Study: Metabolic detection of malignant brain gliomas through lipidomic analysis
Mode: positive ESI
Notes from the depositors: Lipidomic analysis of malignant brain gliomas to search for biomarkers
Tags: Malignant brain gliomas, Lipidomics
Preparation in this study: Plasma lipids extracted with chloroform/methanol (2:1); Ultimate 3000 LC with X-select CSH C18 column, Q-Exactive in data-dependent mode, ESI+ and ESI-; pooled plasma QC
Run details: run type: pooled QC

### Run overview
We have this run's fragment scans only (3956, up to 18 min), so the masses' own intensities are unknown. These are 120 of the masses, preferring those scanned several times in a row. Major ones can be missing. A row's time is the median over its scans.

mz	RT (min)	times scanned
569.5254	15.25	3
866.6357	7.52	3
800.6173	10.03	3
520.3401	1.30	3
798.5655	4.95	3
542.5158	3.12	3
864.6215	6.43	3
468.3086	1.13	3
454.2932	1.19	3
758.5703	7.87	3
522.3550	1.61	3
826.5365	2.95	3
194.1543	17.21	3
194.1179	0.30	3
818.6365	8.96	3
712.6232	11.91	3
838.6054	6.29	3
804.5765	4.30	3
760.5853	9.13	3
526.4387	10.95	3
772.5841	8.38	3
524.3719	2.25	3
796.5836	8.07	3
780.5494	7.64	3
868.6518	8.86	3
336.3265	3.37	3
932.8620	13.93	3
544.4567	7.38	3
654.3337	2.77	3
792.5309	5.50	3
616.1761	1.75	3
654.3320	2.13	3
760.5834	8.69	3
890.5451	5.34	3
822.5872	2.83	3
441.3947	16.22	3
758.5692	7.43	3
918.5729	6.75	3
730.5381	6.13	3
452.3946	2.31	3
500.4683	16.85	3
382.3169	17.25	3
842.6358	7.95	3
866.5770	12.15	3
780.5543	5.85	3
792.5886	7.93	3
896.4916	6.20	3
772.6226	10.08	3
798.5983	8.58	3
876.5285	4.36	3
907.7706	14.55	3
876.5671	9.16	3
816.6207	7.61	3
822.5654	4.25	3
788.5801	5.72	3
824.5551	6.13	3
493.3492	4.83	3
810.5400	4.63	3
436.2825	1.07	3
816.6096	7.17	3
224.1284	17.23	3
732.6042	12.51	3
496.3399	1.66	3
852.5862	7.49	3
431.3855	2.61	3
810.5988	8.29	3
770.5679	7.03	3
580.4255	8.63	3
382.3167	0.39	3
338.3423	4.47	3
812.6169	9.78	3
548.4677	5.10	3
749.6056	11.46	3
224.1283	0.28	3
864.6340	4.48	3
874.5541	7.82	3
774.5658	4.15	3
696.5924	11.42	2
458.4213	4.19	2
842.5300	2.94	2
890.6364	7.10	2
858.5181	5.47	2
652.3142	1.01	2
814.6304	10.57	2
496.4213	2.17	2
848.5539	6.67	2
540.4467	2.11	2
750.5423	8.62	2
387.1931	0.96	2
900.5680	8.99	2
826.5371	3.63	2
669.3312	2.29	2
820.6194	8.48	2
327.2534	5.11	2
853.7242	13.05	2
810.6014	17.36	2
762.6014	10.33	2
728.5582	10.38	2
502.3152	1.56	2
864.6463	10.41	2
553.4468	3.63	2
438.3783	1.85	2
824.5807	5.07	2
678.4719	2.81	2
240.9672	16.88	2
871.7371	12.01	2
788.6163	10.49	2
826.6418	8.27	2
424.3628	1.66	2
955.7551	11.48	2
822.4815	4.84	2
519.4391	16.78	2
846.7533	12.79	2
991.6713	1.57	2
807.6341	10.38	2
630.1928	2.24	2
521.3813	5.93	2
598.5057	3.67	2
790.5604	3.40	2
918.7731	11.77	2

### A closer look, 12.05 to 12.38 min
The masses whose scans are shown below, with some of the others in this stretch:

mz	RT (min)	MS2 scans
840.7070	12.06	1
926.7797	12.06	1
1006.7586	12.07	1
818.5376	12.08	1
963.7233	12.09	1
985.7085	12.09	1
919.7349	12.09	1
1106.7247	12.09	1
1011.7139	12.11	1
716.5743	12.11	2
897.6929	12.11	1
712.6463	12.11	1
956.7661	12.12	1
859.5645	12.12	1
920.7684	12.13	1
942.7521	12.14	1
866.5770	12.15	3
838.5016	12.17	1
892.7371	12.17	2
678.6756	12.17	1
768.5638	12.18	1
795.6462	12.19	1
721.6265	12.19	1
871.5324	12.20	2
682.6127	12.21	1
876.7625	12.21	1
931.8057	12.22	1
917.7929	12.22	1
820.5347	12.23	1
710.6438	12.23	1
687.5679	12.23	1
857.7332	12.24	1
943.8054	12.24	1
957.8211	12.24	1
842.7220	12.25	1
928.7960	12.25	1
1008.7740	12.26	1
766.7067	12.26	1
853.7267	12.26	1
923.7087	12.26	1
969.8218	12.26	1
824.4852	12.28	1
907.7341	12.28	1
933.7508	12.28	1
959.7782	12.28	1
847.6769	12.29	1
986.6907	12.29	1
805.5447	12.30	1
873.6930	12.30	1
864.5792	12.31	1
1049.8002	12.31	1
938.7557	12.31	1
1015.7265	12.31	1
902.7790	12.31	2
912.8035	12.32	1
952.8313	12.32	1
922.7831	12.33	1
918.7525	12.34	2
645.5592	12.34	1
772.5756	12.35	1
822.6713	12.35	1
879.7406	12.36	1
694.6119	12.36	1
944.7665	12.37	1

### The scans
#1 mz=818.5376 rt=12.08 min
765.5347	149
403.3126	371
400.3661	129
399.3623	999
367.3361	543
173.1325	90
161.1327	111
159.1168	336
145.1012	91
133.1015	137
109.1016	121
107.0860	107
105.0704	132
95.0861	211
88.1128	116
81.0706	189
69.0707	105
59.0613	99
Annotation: By mass alone: 173.1325 C13H17+, 161.1327 C12H17+, 159.1168 C12H15+, 145.1012 C11H13+, 133.1015 C10H13+, 109.1016 C8H13+, 107.0860 C8H11+, 105.0704 C8H9+, 95.0861 C7H11+, 88.1128 C5H14N+, 81.0706 C6H9+, 69.0707 C5H9+, 59.0613 C2H7N2+.

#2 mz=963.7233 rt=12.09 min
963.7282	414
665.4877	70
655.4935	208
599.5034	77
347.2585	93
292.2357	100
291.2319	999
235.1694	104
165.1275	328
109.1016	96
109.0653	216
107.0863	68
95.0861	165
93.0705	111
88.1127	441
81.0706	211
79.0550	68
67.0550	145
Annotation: By mass alone: 109.1016 C8H13+, 107.0863 C8H11+, 95.0861 C7H11+, 93.0705 C7H9+, 88.1127 C5H14N+, 81.0706 C6H9+, 79.0550 C6H7+, 67.0550 C5H7+.

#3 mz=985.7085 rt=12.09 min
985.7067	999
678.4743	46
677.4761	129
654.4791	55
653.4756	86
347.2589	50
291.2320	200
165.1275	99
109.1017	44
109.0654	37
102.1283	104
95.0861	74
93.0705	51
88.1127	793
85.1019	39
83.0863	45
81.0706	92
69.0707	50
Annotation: By mass alone: 109.1017 C8H13+, 102.1283 C6H16N+, 95.0861 C7H11+, 93.0705 C7H9+, 88.1127 C5H14N+, 83.0863 C6H11+, 81.0706 C6H9+, 69.0707 C5H9+.

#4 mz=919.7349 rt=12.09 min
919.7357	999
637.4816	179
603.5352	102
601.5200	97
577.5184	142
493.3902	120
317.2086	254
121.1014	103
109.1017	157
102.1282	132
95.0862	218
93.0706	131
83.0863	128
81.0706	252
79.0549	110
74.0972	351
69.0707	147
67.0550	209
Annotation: Tentative composition C57H100NaO7+. This ion alone may not settle the call. (p = 0.84).
Peak assignments: 67.0550 C5H7+; 69.0707 C5H9+; 79.0549 C6H7+; 81.0706 C6H9+; 83.0863 C6H11+; 93.0706 C7H9+; 95.0862 C7H11+; 109.1017 C8H13+; 121.1014 C9H13+; 317.2086 C18H30NaO3+; 919.7357 C57H100NaO7+ precursor

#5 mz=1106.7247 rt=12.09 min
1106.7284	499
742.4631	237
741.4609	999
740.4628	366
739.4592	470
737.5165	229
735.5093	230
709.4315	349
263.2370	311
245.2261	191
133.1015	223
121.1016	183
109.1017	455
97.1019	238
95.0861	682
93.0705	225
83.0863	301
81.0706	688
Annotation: By mass alone: 133.1015 C10H13+, 121.1016 C9H13+, 109.1017 C8H13+, 97.1019 C7H13+, 95.0861 C7H11+, 93.0705 C7H9+, 83.0863 C6H11+, 81.0706 C6H9+.

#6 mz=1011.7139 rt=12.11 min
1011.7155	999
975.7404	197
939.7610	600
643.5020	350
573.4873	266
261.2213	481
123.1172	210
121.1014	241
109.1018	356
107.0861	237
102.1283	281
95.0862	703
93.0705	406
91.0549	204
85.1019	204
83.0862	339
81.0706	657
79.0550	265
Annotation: Mass differences fit HCl to 975.7404. By mass alone: 123.1172 C9H15+, 121.1014 C9H13+, 109.1018 C8H13+, 107.0861 C8H11+, 102.1283 C6H16N+, 95.0862 C7H11+, 93.0705 C7H9+, 91.0549 C7H7+, 85.1019 C6H13+, 83.0862 C6H11+, 81.0706 C6H9+, 79.0550 C6H7+. Commonly read as 91.0549 (benzyl or tropylium), though other structures fit.

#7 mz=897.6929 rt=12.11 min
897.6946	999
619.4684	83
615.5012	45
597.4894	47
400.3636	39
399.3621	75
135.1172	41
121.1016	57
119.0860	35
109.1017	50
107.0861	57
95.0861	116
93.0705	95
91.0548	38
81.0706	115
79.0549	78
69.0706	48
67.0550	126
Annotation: Tentative composition C57H94NaO6+.
Peak assignments: 67.0550 C5H7+; 69.0706 C5H9+; 79.0549 C6H7+; 81.0706 C6H9+; 91.0548 C7H7+; 93.0705 C7H9+; 95.0861 C7H11+; 107.0861 C8H11+; 109.1017 C8H13+; 119.0860 C9H11+; 121.1016 C9H13+; 135.1172 C10H15+; 619.4684 C39H64NaO4+; 897.6946 C57H94NaO6+ precursor

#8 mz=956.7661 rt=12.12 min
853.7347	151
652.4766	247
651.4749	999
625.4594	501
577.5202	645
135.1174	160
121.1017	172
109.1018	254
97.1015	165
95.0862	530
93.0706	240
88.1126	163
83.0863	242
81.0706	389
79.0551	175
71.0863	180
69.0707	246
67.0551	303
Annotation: By mass alone: 135.1174 C10H15+, 121.1017 C9H13+, 109.1018 C8H13+, 97.1015 C7H13+, 95.0862 C7H11+, 93.0706 C7H9+, 88.1126 C5H14N+, 83.0863 C6H11+, 81.0706 C6H9+, 79.0551 C6H7+, 71.0863 C5H11+, 69.0707 C5H9+, 67.0551 C5H7+.

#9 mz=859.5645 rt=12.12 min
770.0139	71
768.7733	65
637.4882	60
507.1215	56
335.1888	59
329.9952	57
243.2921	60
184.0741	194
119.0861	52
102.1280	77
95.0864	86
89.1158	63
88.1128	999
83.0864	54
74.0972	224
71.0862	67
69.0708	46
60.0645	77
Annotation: By mass alone: 119.0861 C9H11+, 102.1280 C6H16N+, 95.0864 C7H11+, 88.1128 C5H14N+, 83.0864 C6H11+, 74.0972 C4H12N+, 71.0862 C5H11+.

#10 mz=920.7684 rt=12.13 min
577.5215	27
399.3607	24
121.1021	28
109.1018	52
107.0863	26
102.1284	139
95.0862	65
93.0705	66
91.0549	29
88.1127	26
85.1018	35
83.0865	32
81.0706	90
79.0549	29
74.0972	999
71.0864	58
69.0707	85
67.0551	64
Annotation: Tentative composition C59H102NO6+. (p = 0.69).
Peak assignments: 67.0551 C5H7+; 69.0707 C5H9+; 71.0864 C5H11+; 81.0706 C6H9+; 93.0705 C7H9+; 95.0862 C7H11+; 109.1018 C8H13+

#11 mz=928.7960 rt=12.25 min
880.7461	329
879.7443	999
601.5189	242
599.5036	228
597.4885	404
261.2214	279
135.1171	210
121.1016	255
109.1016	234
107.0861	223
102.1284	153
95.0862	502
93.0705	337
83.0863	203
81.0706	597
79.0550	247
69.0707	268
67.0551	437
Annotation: Tentative composition C58H106NO7+. (p = 0.59).
Peak assignments: 67.0551 C5H7+; 69.0707 C5H9+; 79.0550 C6H7+; 81.0706 C6H9+; 83.0863 C6H11+; 93.0705 C7H9+; 95.0862 C7H11+; 107.0861 C8H11+; 109.1016 C8H13+; 121.1016 C9H13+; 135.1171 C10H15+; 261.2214 C18H29O+; 597.4885 C39H65O4+; 599.5036 C39H67O4+; 601.5189 C39H69O4+; 879.7443 C57H99O6+

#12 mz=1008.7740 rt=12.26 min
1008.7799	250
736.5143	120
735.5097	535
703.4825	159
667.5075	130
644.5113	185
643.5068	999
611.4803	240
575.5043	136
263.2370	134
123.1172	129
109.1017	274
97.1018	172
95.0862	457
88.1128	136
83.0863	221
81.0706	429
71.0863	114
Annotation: By mass alone: 123.1172 C9H15+, 109.1017 C8H13+, 97.1018 C7H13+, 95.0862 C7H11+, 88.1128 C5H14N+, 83.0863 C6H11+, 81.0706 C6H9+, 71.0863 C5H11+.

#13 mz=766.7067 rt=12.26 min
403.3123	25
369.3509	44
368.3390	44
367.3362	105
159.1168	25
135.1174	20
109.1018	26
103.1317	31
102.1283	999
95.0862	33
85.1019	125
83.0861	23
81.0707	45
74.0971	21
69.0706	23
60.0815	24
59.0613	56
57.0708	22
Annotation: By mass alone: 102.1283 C6H16N+, 85.1019 C6H13+, 59.0613 C2H7N2+.

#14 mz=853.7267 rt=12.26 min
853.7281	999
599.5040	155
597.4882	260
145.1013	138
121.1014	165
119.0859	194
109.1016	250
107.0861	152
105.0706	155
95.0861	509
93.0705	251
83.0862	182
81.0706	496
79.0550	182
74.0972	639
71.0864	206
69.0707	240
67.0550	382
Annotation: Tentative composition C53H98NaO6+. A better scan would help confirm this. (p = 0.86).
Peak assignments: 67.0550 C5H7+; 69.0707 C5H9+; 71.0864 C5H11+; 79.0550 C6H7+; 81.0706 C6H9+; 83.0862 C6H11+; 93.0705 C7H9+; 95.0861 C7H11+; 105.0706 C8H9+; 107.0861 C8H11+; 109.1016 C8H13+; 119.0859 C9H11+; 121.1014 C9H13+; 145.1013 C11H13+; 597.4882 C37H66NaO4+; 853.7281 C53H98NaO6+ precursor

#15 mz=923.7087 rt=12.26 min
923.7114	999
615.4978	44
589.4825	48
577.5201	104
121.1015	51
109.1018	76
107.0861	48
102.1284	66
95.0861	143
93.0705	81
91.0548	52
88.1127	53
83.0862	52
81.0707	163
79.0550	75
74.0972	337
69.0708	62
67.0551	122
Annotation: Tentative composition C59H96NaO6+. (p = 0.61).
Peak assignments: 67.0551 C5H7+; 69.0708 C5H9+; 79.0550 C6H7+; 81.0707 C6H9+; 83.0862 C6H11+; 91.0548 C7H7+; 93.0705 C7H9+; 95.0861 C7H11+; 107.0861 C8H11+; 109.1018 C8H13+; 121.1015 C9H13+; 923.7114 C59H96NaO6+ precursor

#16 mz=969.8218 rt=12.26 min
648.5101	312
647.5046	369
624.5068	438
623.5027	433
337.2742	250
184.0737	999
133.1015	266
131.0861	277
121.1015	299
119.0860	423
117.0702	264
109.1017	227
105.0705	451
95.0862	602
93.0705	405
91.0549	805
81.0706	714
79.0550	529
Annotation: By mass alone: 133.1015 C10H13+, 131.0861 C10H11+, 121.1015 C9H13+, 119.0860 C9H11+, 117.0702 C9H9+, 109.1017 C8H13+, 105.0705 C8H9+, 95.0862 C7H11+, 93.0705 C7H9+, 91.0549 C7H7+, 81.0706 C6H9+, 79.0550 C6H7+. Commonly read as 91.0549 (benzyl or tropylium), though other structures fit.

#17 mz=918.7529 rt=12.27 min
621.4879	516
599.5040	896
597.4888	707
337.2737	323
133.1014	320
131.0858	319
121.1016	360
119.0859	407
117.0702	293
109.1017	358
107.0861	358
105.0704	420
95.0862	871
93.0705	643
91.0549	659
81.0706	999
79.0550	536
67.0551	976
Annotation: [M+NH4]+ of TG 56:9, C59H96O6 (rule-based lipid annotation).
Peak assignments: 67.0551 C5H7+; 79.0550 C6H7+; 81.0706 C6H9+; 91.0549 C7H7+; 93.0705 C7H9+; 95.0862 C7H11+; 105.0704 C8H9+; 107.0861 C8H11+; 109.1017 C8H13+; 117.0702 C9H9+; 119.0859 C9H11+; 121.1016 C9H13+; 131.0858 C10H11+; 133.1014 C10H13+; 337.2737 C21H37O3+; 597.4888 C39H65O4+; 599.5040 C39H67O4+; 621.4879 C41H65O4+

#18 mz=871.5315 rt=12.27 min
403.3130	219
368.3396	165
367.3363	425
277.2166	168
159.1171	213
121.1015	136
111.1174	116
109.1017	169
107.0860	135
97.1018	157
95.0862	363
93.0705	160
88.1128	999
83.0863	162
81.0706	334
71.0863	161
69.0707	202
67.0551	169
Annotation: By mass alone: 159.1171 C12H15+, 121.1015 C9H13+, 111.1174 C8H15+, 109.1017 C8H13+, 107.0860 C8H11+, 97.1018 C7H13+, 95.0862 C7H11+, 93.0705 C7H9+, 88.1128 C5H14N+, 83.0863 C6H11+, 81.0706 C6H9+, 71.0863 C5H11+, 69.0707 C5H9+, 67.0551 C5H7+.

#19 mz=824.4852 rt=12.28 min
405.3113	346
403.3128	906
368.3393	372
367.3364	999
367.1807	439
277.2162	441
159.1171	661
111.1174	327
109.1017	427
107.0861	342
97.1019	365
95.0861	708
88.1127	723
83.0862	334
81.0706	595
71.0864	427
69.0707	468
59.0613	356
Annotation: By mass alone: 159.1171 C12H15+, 111.1174 C8H15+, 109.1017 C8H13+, 107.0861 C8H11+, 97.1019 C7H13+, 95.0861 C7H11+, 88.1127 C5H14N+, 83.0862 C6H11+, 81.0706 C6H9+, 71.0864 C5H11+, 69.0707 C5H9+, 59.0613 C2H7N2+.

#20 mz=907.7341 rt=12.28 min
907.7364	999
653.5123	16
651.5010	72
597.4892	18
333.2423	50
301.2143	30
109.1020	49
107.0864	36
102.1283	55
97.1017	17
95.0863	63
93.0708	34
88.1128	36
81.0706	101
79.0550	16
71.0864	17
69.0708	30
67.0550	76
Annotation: Tentative composition C56H100NaO7+.
Peak assignments: 67.0550 C5H7+; 69.0708 C5H9+; 71.0864 C5H11+; 79.0550 C6H7+; 81.0706 C6H9+; 93.0708 C7H9+; 95.0863 C7H11+; 97.1017 C7H13+; 107.0864 C8H11+; 109.1020 C8H13+; 301.2143 C18H30NaO2+; 651.5010 C40H68NaO5+; 907.7364 C56H100NaO7+ precursor

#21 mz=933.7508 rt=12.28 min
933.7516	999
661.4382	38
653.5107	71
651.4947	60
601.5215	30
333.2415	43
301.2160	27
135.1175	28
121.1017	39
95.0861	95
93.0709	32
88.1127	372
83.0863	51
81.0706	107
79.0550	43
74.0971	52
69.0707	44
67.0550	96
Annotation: Tentative composition C58H102NaO7+. (p = 0.74).
Peak assignments: 67.0550 C5H7+; 69.0707 C5H9+; 79.0550 C6H7+; 81.0706 C6H9+; 83.0863 C6H11+; 93.0709 C7H9+; 95.0861 C7H11+; 121.1017 C9H13+; 135.1175 C10H15+; 333.2415 C19H34NaO3+; 651.4947 C40H68NaO5+; 653.5107 C40H70NaO5+; 933.7516 C58H102NaO7+ precursor

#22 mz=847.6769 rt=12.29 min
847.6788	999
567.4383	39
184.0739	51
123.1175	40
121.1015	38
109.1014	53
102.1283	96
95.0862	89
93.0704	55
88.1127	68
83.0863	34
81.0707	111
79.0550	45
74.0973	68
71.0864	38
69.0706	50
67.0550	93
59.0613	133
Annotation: By mass alone: 123.1175 C9H15+, 121.1015 C9H13+, 109.1014 C8H13+, 102.1283 C6H16N+, 95.0862 C7H11+, 93.0704 C7H9+, 88.1127 C5H14N+, 83.0863 C6H11+, 81.0707 C6H9+, 79.0550 C6H7+, 74.0973 C4H12N+, 71.0864 C5H11+, 69.0706 C5H9+, 67.0550 C5H7+, 59.0613 C2H7N2+.

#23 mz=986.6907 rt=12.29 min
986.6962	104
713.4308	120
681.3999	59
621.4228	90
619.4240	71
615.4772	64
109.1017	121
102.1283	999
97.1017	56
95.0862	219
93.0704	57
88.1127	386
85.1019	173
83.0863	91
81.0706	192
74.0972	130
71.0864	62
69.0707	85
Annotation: By mass alone: 109.1017 C8H13+, 102.1283 C6H16N+, 97.1017 C7H13+, 95.0862 C7H11+, 93.0704 C7H9+, 88.1127 C5H14N+, 85.1019 C6H13+, 83.0863 C6H11+, 81.0706 C6H9+, 74.0972 C4H12N+, 71.0864 C5H11+, 69.0707 C5H9+.

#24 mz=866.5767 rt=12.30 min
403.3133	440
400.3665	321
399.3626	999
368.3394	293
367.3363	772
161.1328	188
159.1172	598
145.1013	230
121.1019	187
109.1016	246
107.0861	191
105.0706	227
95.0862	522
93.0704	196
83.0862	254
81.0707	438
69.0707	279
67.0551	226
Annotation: By mass alone: 161.1328 C12H17+, 159.1172 C12H15+, 145.1013 C11H13+, 121.1019 C9H13+, 109.1016 C8H13+, 107.0861 C8H11+, 105.0706 C8H9+, 95.0862 C7H11+, 93.0704 C7H9+, 83.0862 C6H11+, 81.0707 C6H9+, 69.0707 C5H9+, 67.0551 C5H7+.

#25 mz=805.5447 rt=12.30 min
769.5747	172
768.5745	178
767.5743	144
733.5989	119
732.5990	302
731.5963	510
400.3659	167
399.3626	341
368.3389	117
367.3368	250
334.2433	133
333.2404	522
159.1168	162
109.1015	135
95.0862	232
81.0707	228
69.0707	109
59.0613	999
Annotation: Mass differences fit HCl to 769.5747. By mass alone: 159.1168 C12H15+, 109.1015 C8H13+, 95.0862 C7H11+, 81.0707 C6H9+, 69.0707 C5H9+, 59.0613 C2H7N2+.

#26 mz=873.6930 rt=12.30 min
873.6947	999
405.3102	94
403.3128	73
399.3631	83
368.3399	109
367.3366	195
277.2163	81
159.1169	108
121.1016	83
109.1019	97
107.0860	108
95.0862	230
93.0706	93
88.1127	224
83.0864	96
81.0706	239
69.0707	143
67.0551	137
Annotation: Tentative composition C55H94NaO6+.
Peak assignments: 67.0551 C5H7+; 69.0707 C5H9+; 81.0706 C6H9+; 83.0864 C6H11+; 93.0706 C7H9+; 95.0862 C7H11+; 107.0860 C8H11+; 109.1019 C8H13+; 121.1016 C9H13+; 159.1169 C12H15+; 873.6947 C55H94NaO6+ precursor

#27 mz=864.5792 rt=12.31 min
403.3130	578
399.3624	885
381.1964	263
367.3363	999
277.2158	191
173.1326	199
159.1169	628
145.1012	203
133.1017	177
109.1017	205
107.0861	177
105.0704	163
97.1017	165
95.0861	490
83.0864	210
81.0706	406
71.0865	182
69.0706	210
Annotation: By mass alone: 173.1326 C13H17+, 159.1169 C12H15+, 145.1012 C11H13+, 133.1017 C10H13+, 109.1017 C8H13+, 107.0861 C8H11+, 105.0704 C8H9+, 97.1017 C7H13+, 95.0861 C7H11+, 83.0864 C6H11+, 81.0706 C6H9+, 71.0865 C5H11+, 69.0706 C5H9+.

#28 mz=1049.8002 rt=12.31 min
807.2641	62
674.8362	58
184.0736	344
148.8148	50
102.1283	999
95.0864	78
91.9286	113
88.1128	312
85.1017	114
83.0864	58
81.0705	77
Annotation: By mass alone: 102.1283 C6H16N+, 95.0864 C7H11+, 88.1128 C5H14N+, 85.1017 C6H13+, 83.0864 C6H11+, 81.0705 C6H9+.

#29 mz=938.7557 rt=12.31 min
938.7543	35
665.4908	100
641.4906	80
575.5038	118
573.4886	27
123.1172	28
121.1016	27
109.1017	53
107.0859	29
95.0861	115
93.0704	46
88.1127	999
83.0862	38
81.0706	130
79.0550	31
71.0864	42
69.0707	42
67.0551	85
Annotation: By mass alone: 109.1017 C8H13+, 95.0861 C7H11+, 88.1127 C5H14N+, 81.0706 C6H9+, 67.0551 C5H7+.

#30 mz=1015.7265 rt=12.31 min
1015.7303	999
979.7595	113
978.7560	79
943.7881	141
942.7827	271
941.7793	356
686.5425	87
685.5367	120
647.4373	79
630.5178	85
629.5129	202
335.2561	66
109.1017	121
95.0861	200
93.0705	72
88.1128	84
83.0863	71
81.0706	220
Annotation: By mass alone: 109.1017 C8H13+, 95.0861 C7H11+, 93.0705 C7H9+, 88.1128 C5H14N+, 83.0863 C6H11+, 81.0706 C6H9+.

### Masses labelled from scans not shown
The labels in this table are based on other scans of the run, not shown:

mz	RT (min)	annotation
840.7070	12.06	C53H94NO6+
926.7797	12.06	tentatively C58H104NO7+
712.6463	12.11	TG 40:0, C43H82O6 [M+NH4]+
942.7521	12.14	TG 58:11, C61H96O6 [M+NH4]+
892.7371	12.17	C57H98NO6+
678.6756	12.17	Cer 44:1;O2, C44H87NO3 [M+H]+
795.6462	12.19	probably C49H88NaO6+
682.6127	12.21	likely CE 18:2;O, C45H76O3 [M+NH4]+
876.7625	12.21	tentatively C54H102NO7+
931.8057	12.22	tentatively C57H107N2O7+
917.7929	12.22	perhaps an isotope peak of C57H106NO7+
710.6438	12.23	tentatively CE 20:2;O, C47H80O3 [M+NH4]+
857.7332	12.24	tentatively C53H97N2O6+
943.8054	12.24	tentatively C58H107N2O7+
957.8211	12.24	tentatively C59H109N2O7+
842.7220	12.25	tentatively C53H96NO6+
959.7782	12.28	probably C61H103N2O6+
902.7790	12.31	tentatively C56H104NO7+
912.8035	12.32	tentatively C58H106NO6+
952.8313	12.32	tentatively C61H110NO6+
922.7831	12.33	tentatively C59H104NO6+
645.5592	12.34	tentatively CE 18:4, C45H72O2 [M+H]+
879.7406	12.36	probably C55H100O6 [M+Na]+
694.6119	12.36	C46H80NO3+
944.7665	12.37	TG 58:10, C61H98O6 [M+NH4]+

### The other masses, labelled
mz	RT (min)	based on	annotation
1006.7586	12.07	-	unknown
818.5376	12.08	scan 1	unknown
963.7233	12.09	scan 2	unknown
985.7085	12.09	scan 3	unknown
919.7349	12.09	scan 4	tentatively C57H100NaO7+
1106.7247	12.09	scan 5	unknown
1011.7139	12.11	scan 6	unknown
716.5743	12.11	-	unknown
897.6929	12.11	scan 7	tentatively C57H94NaO6+
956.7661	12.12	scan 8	unknown
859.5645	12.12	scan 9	unknown
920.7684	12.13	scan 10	tentatively C59H102NO6+
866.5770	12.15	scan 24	unknown
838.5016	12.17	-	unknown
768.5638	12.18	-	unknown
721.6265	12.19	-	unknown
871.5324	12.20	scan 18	unknown
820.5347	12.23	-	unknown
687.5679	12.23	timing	probably [M+Na]+ of the molecule that gives 682.6127 (likely CE 18:2;O)
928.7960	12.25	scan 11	tentatively C58H106NO7+
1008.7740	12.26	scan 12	unknown
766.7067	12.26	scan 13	unknown
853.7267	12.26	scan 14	tentatively C53H98NaO6+
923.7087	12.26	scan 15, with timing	probably [M+Na]+ of the molecule that gives 918.7525 (TG 56:9)
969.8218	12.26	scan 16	unknown
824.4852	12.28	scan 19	unknown
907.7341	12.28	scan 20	tentatively C56H100NaO7+
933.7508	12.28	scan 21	tentatively C58H102NaO7+
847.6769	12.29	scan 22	unknown
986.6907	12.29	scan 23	unknown
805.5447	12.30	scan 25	unknown
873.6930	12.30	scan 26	tentatively C55H94NaO6+
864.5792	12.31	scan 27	unknown
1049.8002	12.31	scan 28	unknown
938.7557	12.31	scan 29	unknown
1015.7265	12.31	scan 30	unknown
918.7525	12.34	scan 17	TG 56:9, C59H96O6 [M+NH4]+
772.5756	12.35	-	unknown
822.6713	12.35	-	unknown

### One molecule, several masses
- At 12.21 min, 2 masses probably come from one molecule, likely CE 18:2;O (C45H76O3): 682.6127 [M+NH4]+ and 687.5679 [M+Na]+.
- At 12.34 min, 2 masses probably come from one molecule, TG 56:9 (C59H96O6): 918.7525 [M+NH4]+ and 923.7087 [M+Na]+.